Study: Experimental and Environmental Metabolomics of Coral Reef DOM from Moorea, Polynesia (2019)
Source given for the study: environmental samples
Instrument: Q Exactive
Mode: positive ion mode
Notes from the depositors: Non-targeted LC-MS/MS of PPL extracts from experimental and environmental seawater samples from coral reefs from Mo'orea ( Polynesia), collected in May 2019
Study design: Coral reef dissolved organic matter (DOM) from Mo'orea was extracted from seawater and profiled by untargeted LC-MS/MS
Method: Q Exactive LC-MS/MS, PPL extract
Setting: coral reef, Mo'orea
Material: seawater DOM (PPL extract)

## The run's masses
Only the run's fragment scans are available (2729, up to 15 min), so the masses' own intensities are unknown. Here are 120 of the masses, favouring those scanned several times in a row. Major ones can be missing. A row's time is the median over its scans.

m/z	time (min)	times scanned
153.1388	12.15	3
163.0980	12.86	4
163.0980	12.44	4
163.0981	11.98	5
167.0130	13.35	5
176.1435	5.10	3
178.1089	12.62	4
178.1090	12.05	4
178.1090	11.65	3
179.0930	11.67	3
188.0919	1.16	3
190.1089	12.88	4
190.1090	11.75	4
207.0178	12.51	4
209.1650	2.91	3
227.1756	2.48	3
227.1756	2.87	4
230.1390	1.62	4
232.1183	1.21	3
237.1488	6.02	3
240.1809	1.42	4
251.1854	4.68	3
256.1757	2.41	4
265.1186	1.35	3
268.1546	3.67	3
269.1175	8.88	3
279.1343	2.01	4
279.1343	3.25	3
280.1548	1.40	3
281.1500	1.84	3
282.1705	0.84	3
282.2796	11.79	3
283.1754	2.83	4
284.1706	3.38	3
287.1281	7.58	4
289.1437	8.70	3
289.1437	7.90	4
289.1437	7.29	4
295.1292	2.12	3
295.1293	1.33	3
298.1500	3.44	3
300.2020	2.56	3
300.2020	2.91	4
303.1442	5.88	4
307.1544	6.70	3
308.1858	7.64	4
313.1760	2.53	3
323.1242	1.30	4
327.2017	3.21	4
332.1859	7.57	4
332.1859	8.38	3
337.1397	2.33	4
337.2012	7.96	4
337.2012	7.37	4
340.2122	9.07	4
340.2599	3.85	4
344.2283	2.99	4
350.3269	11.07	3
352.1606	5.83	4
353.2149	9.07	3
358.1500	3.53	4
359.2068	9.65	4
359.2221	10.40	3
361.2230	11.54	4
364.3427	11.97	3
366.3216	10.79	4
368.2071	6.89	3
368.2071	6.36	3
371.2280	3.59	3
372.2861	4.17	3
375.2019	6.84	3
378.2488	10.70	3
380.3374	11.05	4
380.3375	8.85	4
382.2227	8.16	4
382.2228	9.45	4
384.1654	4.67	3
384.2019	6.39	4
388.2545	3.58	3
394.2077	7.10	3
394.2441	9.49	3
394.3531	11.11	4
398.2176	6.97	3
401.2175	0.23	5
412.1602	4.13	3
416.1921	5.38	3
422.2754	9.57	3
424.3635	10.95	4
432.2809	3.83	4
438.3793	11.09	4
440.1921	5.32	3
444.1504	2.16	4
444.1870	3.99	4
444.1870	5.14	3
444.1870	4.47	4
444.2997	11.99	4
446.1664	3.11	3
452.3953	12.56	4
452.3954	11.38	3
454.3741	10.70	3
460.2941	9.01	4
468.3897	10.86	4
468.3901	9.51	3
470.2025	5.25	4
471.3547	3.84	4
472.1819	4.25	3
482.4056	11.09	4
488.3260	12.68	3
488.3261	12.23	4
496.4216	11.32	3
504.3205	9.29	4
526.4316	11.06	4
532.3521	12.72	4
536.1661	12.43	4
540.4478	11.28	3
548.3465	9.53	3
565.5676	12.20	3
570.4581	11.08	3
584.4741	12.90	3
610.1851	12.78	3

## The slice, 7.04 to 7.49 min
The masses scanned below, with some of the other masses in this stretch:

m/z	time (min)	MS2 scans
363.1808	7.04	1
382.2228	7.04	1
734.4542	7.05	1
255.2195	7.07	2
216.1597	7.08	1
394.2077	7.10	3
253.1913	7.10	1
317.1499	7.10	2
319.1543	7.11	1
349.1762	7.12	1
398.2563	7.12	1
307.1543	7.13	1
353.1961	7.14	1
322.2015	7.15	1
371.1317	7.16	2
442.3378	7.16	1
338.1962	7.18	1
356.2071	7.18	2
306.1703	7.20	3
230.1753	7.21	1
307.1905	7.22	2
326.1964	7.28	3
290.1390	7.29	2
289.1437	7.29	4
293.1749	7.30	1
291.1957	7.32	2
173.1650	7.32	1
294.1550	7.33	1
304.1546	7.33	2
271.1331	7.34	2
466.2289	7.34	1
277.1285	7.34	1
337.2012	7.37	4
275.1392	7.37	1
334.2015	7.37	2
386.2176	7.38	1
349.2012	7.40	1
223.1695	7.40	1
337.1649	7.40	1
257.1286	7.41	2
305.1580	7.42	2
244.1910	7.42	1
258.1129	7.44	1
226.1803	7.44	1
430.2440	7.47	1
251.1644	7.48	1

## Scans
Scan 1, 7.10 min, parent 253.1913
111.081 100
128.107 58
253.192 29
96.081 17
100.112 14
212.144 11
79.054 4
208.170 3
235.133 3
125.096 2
Ion formula C14H25N2O2+; adduct and structure open. (p = 0.91).
Fragment ions:
m/z 96.081 C6H10N+ (loss of C8H15NO2)
m/z 100.112 C6H14N+ (loss of C8H11NO2)
m/z 111.081 C7H11O+ (loss of C7H14N2O)
m/z 128.107 C7H14NO+ (loss of C7H11NO)
m/z 253.192 C14H25N2O2+ precursor

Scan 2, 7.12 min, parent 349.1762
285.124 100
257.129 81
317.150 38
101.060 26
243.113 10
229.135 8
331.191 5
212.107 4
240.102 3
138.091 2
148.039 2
Likely formula C18H24N2O5 ([M+H]+, ion C18H25N2O5+). (p = 0.90).
Fragment ions:
m/z 101.060 C5H9O2+
m/z 229.135 C14H17N2O+ (loss of C4H8O4)
m/z 243.113 C14H15N2O2+ (loss of C4H10O3)
m/z 257.129 C15H17N2O2+ (loss of C3H8O3)
m/z 285.124 C16H17N2O3+
m/z 317.150 C17H21N2O4+ (loss of CH4O)

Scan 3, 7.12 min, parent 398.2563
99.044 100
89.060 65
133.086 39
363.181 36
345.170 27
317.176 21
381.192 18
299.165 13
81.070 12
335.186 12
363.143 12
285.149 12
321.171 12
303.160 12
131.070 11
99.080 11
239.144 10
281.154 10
Low-mass fragments fit 133.086 C6H13O3+, 131.070 C6H11O3+, 99.080 C6H11O+, 99.044 C5H7O2+, 89.060 C4H9O2+, 81.070 C6H9+. Often a marker: 133.086 (polyethylene glycol unit), 89.060 (polyethylene glycol unit); isomers are possible. No confident formula. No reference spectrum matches.

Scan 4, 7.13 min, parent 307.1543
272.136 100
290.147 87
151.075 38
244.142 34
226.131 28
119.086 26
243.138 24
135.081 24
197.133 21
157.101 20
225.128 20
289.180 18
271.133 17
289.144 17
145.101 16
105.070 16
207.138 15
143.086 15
Likely formula C17H22O5 ([M+H]+, ion C17H23O5+). (p = 0.78).
Chance of each structure for C17H22O5 [M+H]+:
Tenulin, CC1CC2OC(=O)C3(C)C2C(OC3(C)O)C2(C)C(=O)C=CC12 (0.07)
CC12C(=O)OC3CC4C(=O)CCCC4C4(CCC1(O)OC4)C32 (0.03)
other (0.90)
Fragment ions:
m/z 105.070 C8H9+
m/z 119.086 C9H11+ (loss of C8H12O5)
m/z 135.081 C9H11O+ (loss of C8H12O4)
m/z 143.086 C11H11+ (loss of C6H12O5)
m/z 145.101 C11H13+ (loss of C6H10O5)
m/z 151.075 C9H11O2+ (loss of C8H12O3)
m/z 157.101 C12H13+ (loss of C5H10O5)
m/z 197.133 C15H17+ (loss of C2H6O5)
m/z 207.138 C13H19O2+ (loss of C4H4O3)
m/z 225.128 C16H17O+
m/z 243.138 C16H19O2+ (loss of CH2O2 + H2O)
m/z 271.133 C17H19O3+ (loss of 2 H2O)
m/z 289.144 C17H21O4+ (loss of H2O)

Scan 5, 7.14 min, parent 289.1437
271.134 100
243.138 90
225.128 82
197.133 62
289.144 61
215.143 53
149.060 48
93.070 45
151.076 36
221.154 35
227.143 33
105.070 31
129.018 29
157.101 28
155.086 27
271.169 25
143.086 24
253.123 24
Ion formula C17H21O4+; adduct and structure open. (p = 1.00).
Fragment ions:
m/z 93.070 C7H9+ (loss of C10H12O4)
m/z 105.070 C8H9+ (loss of C9H12O4)
m/z 129.018 C5H5O4+ (loss of C12H16)
m/z 143.086 C11H11+ (loss of C6H10O4)
m/z 149.060 C9H9O2+ (loss of C8H12O2)
m/z 151.076 C9H11O2+ (loss of C8H10O2)
m/z 155.086 C12H11+ (loss of C5H10O4)
m/z 157.101 C12H13+ (loss of C5H8O4)
m/z 197.133 C15H17+ (loss of C2H4O4)
m/z 215.143 C15H19O+ (loss of C2H2O3)
m/z 225.128 C16H17O+ (loss of CH2O2 + H2O)
m/z 227.143 C16H19O+ (loss of CH2O3)
m/z 243.138 C16H19O2+ (loss of CH2O2)
m/z 253.123 C17H17O2+ (loss of 2 H2O)
m/z 271.134 C17H19O3+ (loss of H2O)
m/z 289.144 C17H21O4+ precursor

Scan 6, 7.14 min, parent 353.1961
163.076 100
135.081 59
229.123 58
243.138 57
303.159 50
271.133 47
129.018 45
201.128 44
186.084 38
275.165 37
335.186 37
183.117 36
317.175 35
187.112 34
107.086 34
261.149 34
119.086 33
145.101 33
Ion formula C19H29O6+; adduct and structure open. (p = 0.98).
Fragment ions:
m/z 107.086 C8H11+
m/z 119.086 C9H11+
m/z 129.018 C5H5O4+
m/z 135.081 C9H11O+
m/z 145.101 C11H13+
m/z 163.076 C10H11O2+ (loss of C9H18O4)
m/z 183.117 C14H15+
m/z 187.112 C13H15O+ (loss of C6H14O5)
m/z 201.128 C14H17O+ (loss of C5H12O5)
m/z 243.138 C16H19O2+
m/z 261.149 C16H21O3+ (loss of C3H8O3)
m/z 271.133 C17H19O3+
m/z 275.165 C17H23O3+ (loss of C2H6O3)
m/z 303.159 C18H23O4+
m/z 317.175 C19H25O4+ (loss of 2 H2O)
m/z 335.186 C19H27O5+ (loss of H2O)

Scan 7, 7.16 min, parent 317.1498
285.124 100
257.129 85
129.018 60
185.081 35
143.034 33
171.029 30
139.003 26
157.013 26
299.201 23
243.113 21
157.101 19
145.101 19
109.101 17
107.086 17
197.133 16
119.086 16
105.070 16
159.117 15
Likely formula C17H20N2O4 ([M+H]+, ion C17H21N2O4+). (p = 0.88).
Fragment ions:
m/z 105.070 C8H9+
m/z 107.086 C8H11+
m/z 109.101 C8H13+
m/z 119.086 C9H11+ (loss of C8H10N2O4)
m/z 129.018 C5H5O4+ (loss of C12H16N2)
m/z 143.034 C6H7O4+ (loss of C11H14N2)
m/z 145.101 C11H13+ (loss of C6H8N2O4)
m/z 157.101 C12H13+ (loss of C5H8N2O4)
m/z 159.117 C12H15+ (loss of C5H6N2O4)
m/z 185.081 C9H13O4+ (loss of C8H8N2)
m/z 197.133 C15H17+ (loss of C2H4N2O4)
m/z 243.113 C14H15N2O2+ (loss of C3H6O2)
m/z 257.129 C15H17N2O2+ (loss of C2H4O2)
m/z 285.124 C16H17N2O3+ (loss of CH4O)

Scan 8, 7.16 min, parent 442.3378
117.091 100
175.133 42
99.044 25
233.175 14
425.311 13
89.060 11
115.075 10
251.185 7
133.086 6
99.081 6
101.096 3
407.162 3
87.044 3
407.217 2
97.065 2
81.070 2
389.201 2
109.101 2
Likely PPG (7), CC(O)COC(C)COC(C)COC(C)COC(C)COC(C)COC(C)CO (C21H44O8, [M+NH4]+). (p = 0.73).
Chance of each structure for C21H44O8 [M+NH4]+:
PPG (7), CC(O)COC(C)COC(C)COC(C)COC(C)COC(C)COC(C)CO (0.73)
CC(O)COCC(C)OCC(C)OCC(C)OCC(C)OCC(C)OCC(C)O (0.04)
other (0.23)
Fragment ions:
m/z 89.060 C4H9O2+ (piece *COC(C)CO)
m/z 99.044 C5H7O2+
m/z 99.081 C6H11O+
m/z 115.075 C6H11O2+
m/z 117.091 C6H13O2+
m/z 133.086 C6H13O3+
m/z 175.133 C9H19O3+
m/z 233.175 C12H25O4+
m/z 251.185 C12H27O5+ (loss of C9H21NO3)
m/z 425.311 C21H45O8+ (loss of NH3)

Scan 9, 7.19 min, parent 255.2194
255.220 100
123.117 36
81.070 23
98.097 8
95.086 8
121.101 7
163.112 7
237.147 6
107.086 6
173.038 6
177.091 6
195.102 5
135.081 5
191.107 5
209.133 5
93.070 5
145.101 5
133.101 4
Low-mass fragments fit 98.097 C6H12N+. No confident formula. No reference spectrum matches.

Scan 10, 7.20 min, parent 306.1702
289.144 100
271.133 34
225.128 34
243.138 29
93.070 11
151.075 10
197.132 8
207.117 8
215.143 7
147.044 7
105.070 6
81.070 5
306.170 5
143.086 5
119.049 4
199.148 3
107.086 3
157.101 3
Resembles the [M+NH4]+ spectrum of 11a-Hydroxy-4,4,9-trimethyl-9-vinyl-1,2,3,4,9,10,11,11a-octahydrodibenzo[c,e]oxepine-5,7-dione (C=CC1(C)C=C2C(=O)OC(=O)C3=C(CCCC3(C)C)C2(O)CC1, m/z 334.2013); the precursor differs by -C2H4. Likely C17H20O4, observed as [M+NH4]+. The formula is firmer than the structure.
Fragment ions:
m/z 93.070 C7H9+
m/z 105.070 C8H9+
m/z 107.086 C8H11+ (loss of C9H13NO4)
m/z 143.086 C11H11+ (loss of C6H13NO4)
m/z 157.101 C12H13+ (loss of C5H11NO4)
m/z 197.132 C15H17+ (loss of C2H7NO4)
m/z 207.117 C16H15+
m/z 225.128 C16H17O+
m/z 243.138 C16H19O2+ (loss of CH5NO2)
m/z 271.133 C17H19O3+ (loss of H2O + NH3)
m/z 289.144 C17H21O4+ (loss of NH3)
m/z 306.170 C17H24NO4+ precursor

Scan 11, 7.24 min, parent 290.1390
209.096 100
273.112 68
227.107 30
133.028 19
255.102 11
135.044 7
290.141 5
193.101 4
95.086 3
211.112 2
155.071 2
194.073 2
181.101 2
Likely formula C16H16O4 ([M+NH4]+, ion C16H20NO4+). (p = 0.91).
Fragment ions:
m/z 133.028 C8H5O2+ (loss of C8H15NO2)
m/z 135.044 C8H7O2+ (loss of C8H13NO2)
m/z 193.101 C15H13+
m/z 209.096 C15H13O+
m/z 227.107 C15H15O2+ (loss of CH5NO2)
m/z 255.102 C16H15O3+ (loss of H2O + NH3)
m/z 273.112 C16H17O4+ (loss of NH3)
m/z 290.141 C16H20NO4+ precursor

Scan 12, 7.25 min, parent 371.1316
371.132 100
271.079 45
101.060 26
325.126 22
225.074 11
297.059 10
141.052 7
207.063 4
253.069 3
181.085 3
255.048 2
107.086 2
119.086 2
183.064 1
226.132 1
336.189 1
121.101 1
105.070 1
Likely formula C15H24O9 ([M+Na]+, ion C15H24NaO9+). (p = 0.99).
Fragment ions:
m/z 101.060 C5H9O2+
m/z 107.086 C8H11+
m/z 141.052 C5H10NaO3+
m/z 181.085 C8H14NaO3+ (loss of C7H10O6)
m/z 207.063 C9H12NaO4+ (loss of C6H12O5)
m/z 225.074 C9H14NaO5+ (loss of C6H10O4)
m/z 253.069 C10H14NaO6+ (loss of C5H10O3)
m/z 255.048 C9H12NaO7+ (loss of C6H12O2)
m/z 271.079 C10H16NaO7+ (loss of C5H8O2)
m/z 297.059 C11H14NaO8+ (loss of C4H10O)
m/z 325.126 C14H22NaO7+ (loss of CH2O2)
m/z 371.132 C15H24NaO9+ precursor

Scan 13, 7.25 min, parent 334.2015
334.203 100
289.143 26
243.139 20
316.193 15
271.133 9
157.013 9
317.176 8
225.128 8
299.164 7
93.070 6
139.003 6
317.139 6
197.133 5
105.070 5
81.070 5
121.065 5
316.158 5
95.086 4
Ion formula C19H28NO4+; adduct and structure open. (p = 0.99).
Fragment ions:
m/z 81.070 C6H9+
m/z 93.070 C7H9+
m/z 95.086 C7H11+
m/z 105.070 C8H9+
m/z 121.065 C8H9O+
m/z 197.133 C15H17+ (loss of C4H11NO4)
m/z 225.128 C16H17O+
m/z 243.139 C16H19O2+ (loss of C3H9NO2)
m/z 271.133 C17H19O3+
m/z 289.143 C17H21O4+ (loss of C2H7N)
m/z 299.164 C19H23O3+ (loss of H2O + NH3)
m/z 317.176 C19H25O4+ (loss of NH3)
m/z 334.203 C19H28NO4+ precursor

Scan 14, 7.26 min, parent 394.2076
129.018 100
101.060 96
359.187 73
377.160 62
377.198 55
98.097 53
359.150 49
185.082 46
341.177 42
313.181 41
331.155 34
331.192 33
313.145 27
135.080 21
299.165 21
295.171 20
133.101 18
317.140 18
Best ion formula, uncertain: C17H32NO9+. (p = 0.75).
Fragment ions:
m/z 101.060 C5H9O2+
m/z 129.018 C5H5O4+
m/z 133.101 C10H13+
m/z 135.080 C9H11O+
m/z 185.082 C9H13O4+

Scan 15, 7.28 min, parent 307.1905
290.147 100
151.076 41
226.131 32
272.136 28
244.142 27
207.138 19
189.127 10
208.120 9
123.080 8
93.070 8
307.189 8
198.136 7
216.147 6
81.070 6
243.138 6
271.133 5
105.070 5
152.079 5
Ion formula C18H27O4+; adduct and structure open. A better scan would help confirm this. Much of the strong signal is not assigned to this ion.

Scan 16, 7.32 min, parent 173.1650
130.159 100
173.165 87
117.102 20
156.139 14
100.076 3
Likely formula C9H20N2O ([M+H]+, ion C9H21N2O+). (p = 0.99).
Chance of each structure for C9H20N2O [M+H]+:
1,1-dibutylurea, CCCCN(CCCC)C(N)=O (0.46)
other (0.54)
Fragment ions:
m/z 117.102 C5H13N2O+ (loss of C4H8)
m/z 130.159 C8H20N+ (loss of HNCO)
m/z 156.139 C9H18NO+ (loss of NH3)
m/z 173.165 C9H21N2O+ precursor

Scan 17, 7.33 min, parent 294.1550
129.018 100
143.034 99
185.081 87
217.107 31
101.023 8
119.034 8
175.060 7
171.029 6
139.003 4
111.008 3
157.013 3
Tentatively CCCCOC(=O)CC(O)(CC(=O)OC)C(=O)OC (C12H20O7, [M+NH4]+). (p = 0.64).
Chance of each structure for C12H20O7 [M+NH4]+:
CCCCOC(=O)CC(O)(CC(=O)OC)C(=O)OC (0.64)
other (0.36)
Fragment ions:
m/z 101.023 C4H5O3+ (loss of C8H19NO4)
m/z 119.034 C4H7O4+ (loss of C8H17NO3)
m/z 129.018 C5H5O4+
m/z 143.034 C6H7O4+
m/z 175.060 C7H11O5+ (loss of C5H13NO2)
m/z 185.081 C9H13O4+
m/z 217.107 C10H17O5+ (loss of C2H7NO2)

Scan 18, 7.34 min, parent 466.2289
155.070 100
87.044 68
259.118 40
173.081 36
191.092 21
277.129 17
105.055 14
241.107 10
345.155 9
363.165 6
Likely CC(O)CC(=O)OC(C)CC(=O)OC(C)CC(=O)OC(C)CC(=O)OC(C)CC(=O)O (C20H32O11, [M+NH4]+). (p = 0.74).
Chance of each structure for C20H32O11 [M+NH4]+:
CC(O)CC(=O)OC(C)CC(=O)OC(C)CC(=O)OC(C)CC(=O)OC(C)CC(=O)O (0.74)
other (0.26)
Fragment ions:
m/z 87.044 C4H7O2+
m/z 105.055 C4H9O3+
m/z 155.070 C8H11O3+
m/z 173.081 C8H13O4+
m/z 191.092 C8H15O5+
m/z 241.107 C12H17O5+
m/z 259.118 C12H19O6+
m/z 277.129 C12H21O7+ (loss of C8H15NO4)
m/z 345.155 C16H25O8+ (loss of C4H11NO3)
m/z 363.165 C16H27O9+ (loss of C4H9NO2)

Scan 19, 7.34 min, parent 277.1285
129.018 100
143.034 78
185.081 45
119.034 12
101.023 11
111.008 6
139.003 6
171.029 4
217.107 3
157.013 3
Appears at about the same time as scan 17, and the two masses fit one molecule, C12H20O7, as [M+NH4]+ there and [M+H]+ here. The ion is then C12H21O7+.
Fragment ions:
m/z 101.023 C4H5O3+ (loss of C8H16O4)
m/z 111.008 C5H3O3+
m/z 119.034 C4H7O4+ (loss of C8H14O3)
m/z 129.018 C5H5O4+ (loss of C7H16O3)
m/z 143.034 C6H7O4+ (loss of C6H14O3)
m/z 185.081 C9H13O4+ (loss of C3H8O3)

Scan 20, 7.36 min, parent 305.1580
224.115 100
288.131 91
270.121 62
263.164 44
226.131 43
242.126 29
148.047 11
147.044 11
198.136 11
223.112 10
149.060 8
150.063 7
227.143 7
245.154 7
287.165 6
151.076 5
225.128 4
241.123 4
Ion formula C17H22NO4+; adduct and structure open. The selected precursor is its M+1 isotope peak.

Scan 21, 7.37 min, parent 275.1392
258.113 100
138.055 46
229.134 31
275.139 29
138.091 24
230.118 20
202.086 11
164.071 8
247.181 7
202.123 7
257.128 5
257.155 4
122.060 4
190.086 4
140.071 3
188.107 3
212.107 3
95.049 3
Likely formula C15H18N2O3 ([M+H]+, ion C15H19N2O3+). (p = 0.83).
Fragment ions:
m/z 138.055 C7H8NO2+ (loss of C8H11NO)
m/z 138.091 C8H12NO+ (loss of C7H7NO2)
m/z 164.071 C9H10NO2+ (loss of C6H9NO)
m/z 202.086 C12H12NO2+ (loss of C3H7NO)
m/z 202.123 C13H16NO+ (loss of C2H3NO2)
m/z 229.134 C14H17N2O+ (loss of CH2O2)
m/z 230.118 C14H16NO2+ (loss of CH3NO)
m/z 258.113 C15H16NO3+ (loss of NH3)
m/z 275.139 C15H19N2O3+ precursor

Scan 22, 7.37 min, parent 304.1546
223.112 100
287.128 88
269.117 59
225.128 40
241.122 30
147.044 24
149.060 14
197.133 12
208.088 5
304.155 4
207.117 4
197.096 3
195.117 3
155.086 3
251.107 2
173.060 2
Likely formula C17H18O4 ([M+NH4]+, ion C17H22NO4+). (p = 0.96).
Fragment ions:
m/z 147.044 C9H7O2+ (loss of C8H15NO2)
m/z 149.060 C9H9O2+ (loss of C8H13NO2)
m/z 197.133 C15H17+ (loss of C2H5NO4)
m/z 223.112 C16H15O+
m/z 225.128 C16H17O+ (loss of CH5NO3)
m/z 241.122 C16H17O2+ (loss of CH5NO2)
m/z 269.117 C17H17O3+ (loss of H2O + NH3)
m/z 287.128 C17H19O4+ (loss of NH3)
m/z 304.155 C17H22NO4+ precursor

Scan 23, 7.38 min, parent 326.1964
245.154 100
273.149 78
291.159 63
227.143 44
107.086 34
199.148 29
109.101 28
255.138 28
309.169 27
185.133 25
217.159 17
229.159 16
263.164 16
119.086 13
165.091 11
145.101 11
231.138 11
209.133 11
Likely formula C17H24O5 ([M+NH4]+, ion C17H28NO5+). (p = 0.97).
Fragment ions:
m/z 107.086 C8H11+
m/z 109.101 C8H13+
m/z 119.086 C9H11+
m/z 145.101 C11H13+ (loss of C6H15NO5)
m/z 165.091 C10H13O2+ (loss of C7H15NO3)
m/z 185.133 C14H17+
m/z 199.148 C15H19+
m/z 209.133 C16H17+
m/z 217.159 C15H21O+ (loss of C2H7NO4)
m/z 227.143 C16H19O+
m/z 229.159 C16H21O+
m/z 231.138 C15H19O2+
m/z 245.154 C16H21O2+
m/z 255.138 C17H19O2+
m/z 263.164 C16H23O3+ (loss of CH5NO2)
m/z 273.149 C17H21O3+ (loss of 2 H2O + NH3)
m/z 291.159 C17H23O4+ (loss of H2O + NH3)
m/z 309.169 C17H25O5+ (loss of NH3)

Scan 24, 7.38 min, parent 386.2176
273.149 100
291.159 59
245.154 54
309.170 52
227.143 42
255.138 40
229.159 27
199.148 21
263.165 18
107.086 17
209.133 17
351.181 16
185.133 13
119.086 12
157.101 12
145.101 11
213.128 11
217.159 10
Likely formula C19H28O7 ([M+NH4]+, ion C19H32NO7+). (p = 1.00).
Fragment ions:
m/z 107.086 C8H11+
m/z 119.086 C9H11+
m/z 145.101 C11H13+
m/z 157.101 C12H13+
m/z 185.133 C14H17+
m/z 199.148 C15H19+
m/z 209.133 C16H17+
m/z 217.159 C15H21O+ (loss of C4H11NO6)
m/z 227.143 C16H19O+
m/z 229.159 C16H21O+
m/z 245.154 C16H21O2+
m/z 255.138 C17H19O2+
m/z 263.165 C16H23O3+ (loss of C3H9NO4)
m/z 273.149 C17H21O3+
m/z 291.159 C17H23O4+
m/z 309.170 C17H25O5+ (loss of C2H7NO2)
m/z 351.181 C19H27O6+ (loss of H2O + NH3)

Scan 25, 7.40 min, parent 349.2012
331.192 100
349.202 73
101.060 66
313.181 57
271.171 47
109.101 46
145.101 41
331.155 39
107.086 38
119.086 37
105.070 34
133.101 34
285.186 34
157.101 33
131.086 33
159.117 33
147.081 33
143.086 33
Likely formula C20H28O5 ([M+H]+, ion C20H29O5+). (p = 0.83).
Fragment ions:
m/z 101.060 C5H9O2+
m/z 105.070 C8H9+
m/z 107.086 C8H11+
m/z 109.101 C8H13+
m/z 119.086 C9H11+
m/z 131.086 C10H11+
m/z 133.101 C10H13+
m/z 143.086 C11H11+
m/z 145.101 C11H13+
m/z 147.081 C10H11O+
m/z 157.101 C12H13+ (loss of C8H16O5)
m/z 159.117 C12H15+ (loss of C8H14O5)
m/z 271.171 C18H23O2+ (loss of C2H6O3)
m/z 285.186 C19H25O2+ (loss of CH2O2 + H2O)
m/z 313.181 C20H25O3+ (loss of 2 H2O)
m/z 349.202 C20H29O5+ precursor

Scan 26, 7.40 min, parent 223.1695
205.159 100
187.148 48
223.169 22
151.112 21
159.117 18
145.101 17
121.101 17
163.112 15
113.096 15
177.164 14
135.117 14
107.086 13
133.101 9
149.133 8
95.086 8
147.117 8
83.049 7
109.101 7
Likely formula C14H22O2 ([M+H]+, ion C14H23O2+). (p = 0.82).
Fragment ions:
m/z 83.049 C5H7O+ (loss of C9H16O)
m/z 95.086 C7H11+ (loss of C7H12O2)
m/z 107.086 C8H11+ (loss of C6H12O2)
m/z 109.101 C8H13+ (loss of C6H10O2)
m/z 113.096 C7H13O+ (loss of C7H10O)
m/z 121.101 C9H13+ (loss of C5H10O2)
m/z 133.101 C10H13+ (loss of C4H10O2)
m/z 135.117 C10H15+ (loss of C4H8O2)
m/z 145.101 C11H13+
m/z 147.117 C11H15+ (loss of C3H8O2)
m/z 149.133 C11H17+ (loss of C3H6O2)
m/z 151.112 C10H15O+ (loss of C4H8O)
m/z 159.117 C12H15+
m/z 163.112 C11H15O+ (loss of C3H8O)
m/z 177.164 C13H21+ (loss of CH2O2)
m/z 187.148 C14H19+ (loss of 2 H2O)
m/z 205.159 C14H21O+ (loss of H2O)
m/z 223.169 C14H23O2+ precursor

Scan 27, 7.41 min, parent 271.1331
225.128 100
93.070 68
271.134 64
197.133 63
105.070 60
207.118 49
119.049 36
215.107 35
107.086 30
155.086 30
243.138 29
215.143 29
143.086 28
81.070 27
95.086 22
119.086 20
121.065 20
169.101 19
Ion formula C17H19O3+; adduct and structure open. (p = 1.00).
Fragment ions:
m/z 81.070 C6H9+ (loss of C11H10O3)
m/z 93.070 C7H9+ (loss of C10H10O3)
m/z 95.086 C7H11+ (loss of C10H8O3)
m/z 105.070 C8H9+ (loss of C9H10O3)
m/z 107.086 C8H11+ (loss of C9H8O3)
m/z 119.049 C8H7O+ (loss of C9H12O2)
m/z 119.086 C9H11+ (loss of C8H8O3)
m/z 121.065 C8H9O+ (loss of C9H10O2)
m/z 143.086 C11H11+ (loss of C6H8O3)
m/z 155.086 C12H11+ (loss of C5H8O3)
m/z 169.101 C13H13+ (loss of C4H6O3)
m/z 197.133 C15H17+ (loss of C2H2O3)
m/z 207.118 C16H15+ (loss of CH2O2 + H2O)
m/z 215.107 C14H15O2+ (loss of C3H4O)
m/z 215.143 C15H19O+ (loss of C2O2)
m/z 225.128 C16H17O+ (loss of CH2O2)
m/z 243.138 C16H19O2+ (loss of CO)
m/z 271.134 C17H19O3+ precursor

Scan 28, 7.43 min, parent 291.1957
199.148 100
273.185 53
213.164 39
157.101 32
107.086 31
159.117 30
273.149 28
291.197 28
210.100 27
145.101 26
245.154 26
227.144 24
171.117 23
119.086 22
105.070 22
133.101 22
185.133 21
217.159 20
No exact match. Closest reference: parthenolide, C=C1C(=O)OC2C1CCC(C)=CCCC1(C)OC21 ([M+H]+ 249.1485), shifted by +42.0470 (+C3H6). Ion C18H27O3+, neutral C18H26O3. The scaffold is a hypothesis.
Fragment ions:
m/z 105.070 C8H9+ (loss of C10H18O3)
m/z 107.086 C8H11+ (loss of C10H16O3)
m/z 119.086 C9H11+ (loss of C9H16O3)
m/z 133.101 C10H13+ (loss of C8H14O3)
m/z 145.101 C11H13+ (loss of C7H14O3)
m/z 157.101 C12H13+ (loss of C6H14O3)
m/z 159.117 C12H15+ (loss of C6H12O3)
m/z 171.117 C13H15+ (loss of C5H12O3)
m/z 185.133 C14H17+ (loss of C4H10O3)
m/z 199.148 C15H19+ (loss of C3H8O3)
m/z 213.164 C16H21+ (loss of C2H6O3)
m/z 217.159 C15H21O+ (loss of C3H6O2)
m/z 245.154 C16H21O2+ (loss of C2H6O)
m/z 273.185 C18H25O2+ (loss of H2O)
m/z 291.197 C18H27O3+ precursor

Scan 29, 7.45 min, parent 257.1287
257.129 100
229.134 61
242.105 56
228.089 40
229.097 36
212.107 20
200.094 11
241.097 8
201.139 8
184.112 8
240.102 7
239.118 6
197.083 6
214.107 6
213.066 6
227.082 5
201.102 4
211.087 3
Ion formula C15H17N2O2+; adduct and structure open. (p = 1.00).
Fragment ions:
m/z 184.112 C13H14N+ (loss of C2H3NO2)
m/z 197.083 C13H11NO+•
m/z 200.094 C12H12N2O+•
m/z 201.102 C12H13N2O+ (loss of C3H4O)
m/z 201.139 C13H17N2+ (loss of C2O2)
m/z 211.087 C13H11N2O+ (loss of C2H6O)
m/z 212.107 C14H14NO+ (loss of CH3NO)
m/z 213.066 C12H9N2O2+ (loss of C3H8)
m/z 227.082 C13H11N2O2+ (loss of C2H6)
m/z 228.089 C13H12N2O2+•
m/z 229.097 C13H13N2O2+ (loss of C2H4)
m/z 229.134 C14H17N2O+ (loss of CO)
m/z 239.118 C15H15N2O+ (loss of H2O)
m/z 240.102 C15H14NO2+ (loss of NH3)
m/z 241.097 C14H13N2O2+ (loss of CH4)
m/z 242.105 C14H14N2O2+•
m/z 257.129 C15H17N2O2+ precursor

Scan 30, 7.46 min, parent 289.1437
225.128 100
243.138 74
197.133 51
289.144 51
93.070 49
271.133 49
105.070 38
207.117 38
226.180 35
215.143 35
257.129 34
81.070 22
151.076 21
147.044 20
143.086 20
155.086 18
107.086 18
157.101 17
Ion formula C17H21O4+; adduct and structure open. (p = 1.00).
Fragment ions:
m/z 81.070 C6H9+
m/z 93.070 C7H9+ (loss of C10H12O4)
m/z 105.070 C8H9+ (loss of C9H12O4)
m/z 107.086 C8H11+ (loss of C9H10O4)
m/z 143.086 C11H11+ (loss of C6H10O4)
m/z 147.044 C9H7O2+ (loss of C8H14O2)
m/z 151.076 C9H11O2+ (loss of C8H10O2)
m/z 155.086 C12H11+ (loss of C5H10O4)
m/z 157.101 C12H13+ (loss of C5H8O4)
m/z 197.133 C15H17+ (loss of C2H4O4)
m/z 207.117 C16H15+
m/z 215.143 C15H19O+ (loss of C2H2O3)
m/z 225.128 C16H17O+ (loss of CH2O2 + H2O)
m/z 243.138 C16H19O2+ (loss of CH2O2)
m/z 271.133 C17H19O3+ (loss of H2O)
m/z 289.144 C17H21O4+ precursor

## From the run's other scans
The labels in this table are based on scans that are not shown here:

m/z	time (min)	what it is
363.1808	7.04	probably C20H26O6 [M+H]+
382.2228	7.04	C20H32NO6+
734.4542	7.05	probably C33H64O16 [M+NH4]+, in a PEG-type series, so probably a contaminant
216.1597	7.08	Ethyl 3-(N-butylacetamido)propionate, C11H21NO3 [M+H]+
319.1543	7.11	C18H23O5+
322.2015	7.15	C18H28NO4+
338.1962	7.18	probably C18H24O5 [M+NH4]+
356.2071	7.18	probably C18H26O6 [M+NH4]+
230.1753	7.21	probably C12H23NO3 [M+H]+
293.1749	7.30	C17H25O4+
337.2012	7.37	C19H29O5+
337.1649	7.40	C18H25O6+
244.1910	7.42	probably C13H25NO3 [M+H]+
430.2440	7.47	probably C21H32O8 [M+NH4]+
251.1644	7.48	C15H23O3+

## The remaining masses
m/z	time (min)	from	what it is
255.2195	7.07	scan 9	unassigned
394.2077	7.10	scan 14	tentatively C17H32NO9+
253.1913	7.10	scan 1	C14H25N2O2+
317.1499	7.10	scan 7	probably C17H20N2O4 [M+H]+
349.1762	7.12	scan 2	probably C18H24N2O5 [M+H]+
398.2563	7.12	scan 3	unassigned
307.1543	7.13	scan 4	probably C17H22O5 [M+H]+
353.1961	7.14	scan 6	C19H29O6+
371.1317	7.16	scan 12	probably C15H24O9 [M+Na]+
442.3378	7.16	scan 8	likely PPG (7), C21H44O8 [M+NH4]+, usually a lab contaminant
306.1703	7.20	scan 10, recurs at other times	probably C17H20O4 [M+NH4]+ (perhaps background, or a peak's tail)
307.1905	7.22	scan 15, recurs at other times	probably C18H27O4+ (the spectrum may be mixed) (perhaps background, or a peak's tail)
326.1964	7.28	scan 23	probably C17H24O5 [M+NH4]+
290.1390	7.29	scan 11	probably C16H16O4 [M+NH4]+
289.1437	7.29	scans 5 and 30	C17H21O4+
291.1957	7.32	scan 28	probably C18H26O3 [M+H]+
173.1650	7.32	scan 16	probably C9H20N2O [M+H]+
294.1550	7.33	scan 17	tentatively CCCCOC(=O)CC(O)(CC(=O)OC)C(=O)OC, C12H20O7 [M+NH4]+, usually a lab contaminant
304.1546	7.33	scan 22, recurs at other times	probably C17H18O4 [M+NH4]+ (perhaps background, or a peak's tail)
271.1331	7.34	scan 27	C17H19O3+
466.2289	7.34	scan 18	likely CC(O)CC(=O)OC(C)CC(=O)OC(C)CC(=O)OC(C)CC(=O)OC(C)CC(=O)O, C20H32O11 [M+NH4]+
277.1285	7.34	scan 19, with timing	probably [M+H]+ of the molecule that gives 294.1550 (tentatively CCCCOC(=O)CC(O)(CC(=O)OC)C(=O)OC), usually a lab contaminant
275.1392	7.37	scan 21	probably C15H18N2O3 [M+H]+
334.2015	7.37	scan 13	C19H28NO4+
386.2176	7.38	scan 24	probably C19H28O7 [M+NH4]+
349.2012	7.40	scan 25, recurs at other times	probably C20H28O5 [M+H]+ (perhaps background, or a peak's tail)
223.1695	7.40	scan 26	probably C14H22O2 [M+H]+
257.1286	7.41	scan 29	C15H17N2O2+
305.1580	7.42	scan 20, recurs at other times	perhaps an isotope peak of C17H22NO4+ (perhaps background, or a peak's tail)
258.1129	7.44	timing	probably [M+H-NH3]+ of the molecule that gives 275.1392 (C15H18N2O3)
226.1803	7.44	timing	probably [M+H-H2O]+ of the molecule that gives 244.1910 (C13H25NO3)

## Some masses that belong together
- At 7.33 min, 2 masses probably come from one molecule, tentatively CCCCOC(=O)CC(O)(CC(=O)OC)C(=O)OC (C12H20O7), usually a lab contaminant: 294.1550 [M+NH4]+ and 277.1285 [M+H]+.
- At 7.37 min, 2 masses probably come from one molecule, C15H18N2O3: 275.1392 [M+H]+ and 258.1129 [M+H-NH3]+.
- At 7.42 min, 2 masses probably come from one molecule, C13H25NO3: 244.1910 [M+H]+ and 226.1803 [M+H-H2O]+.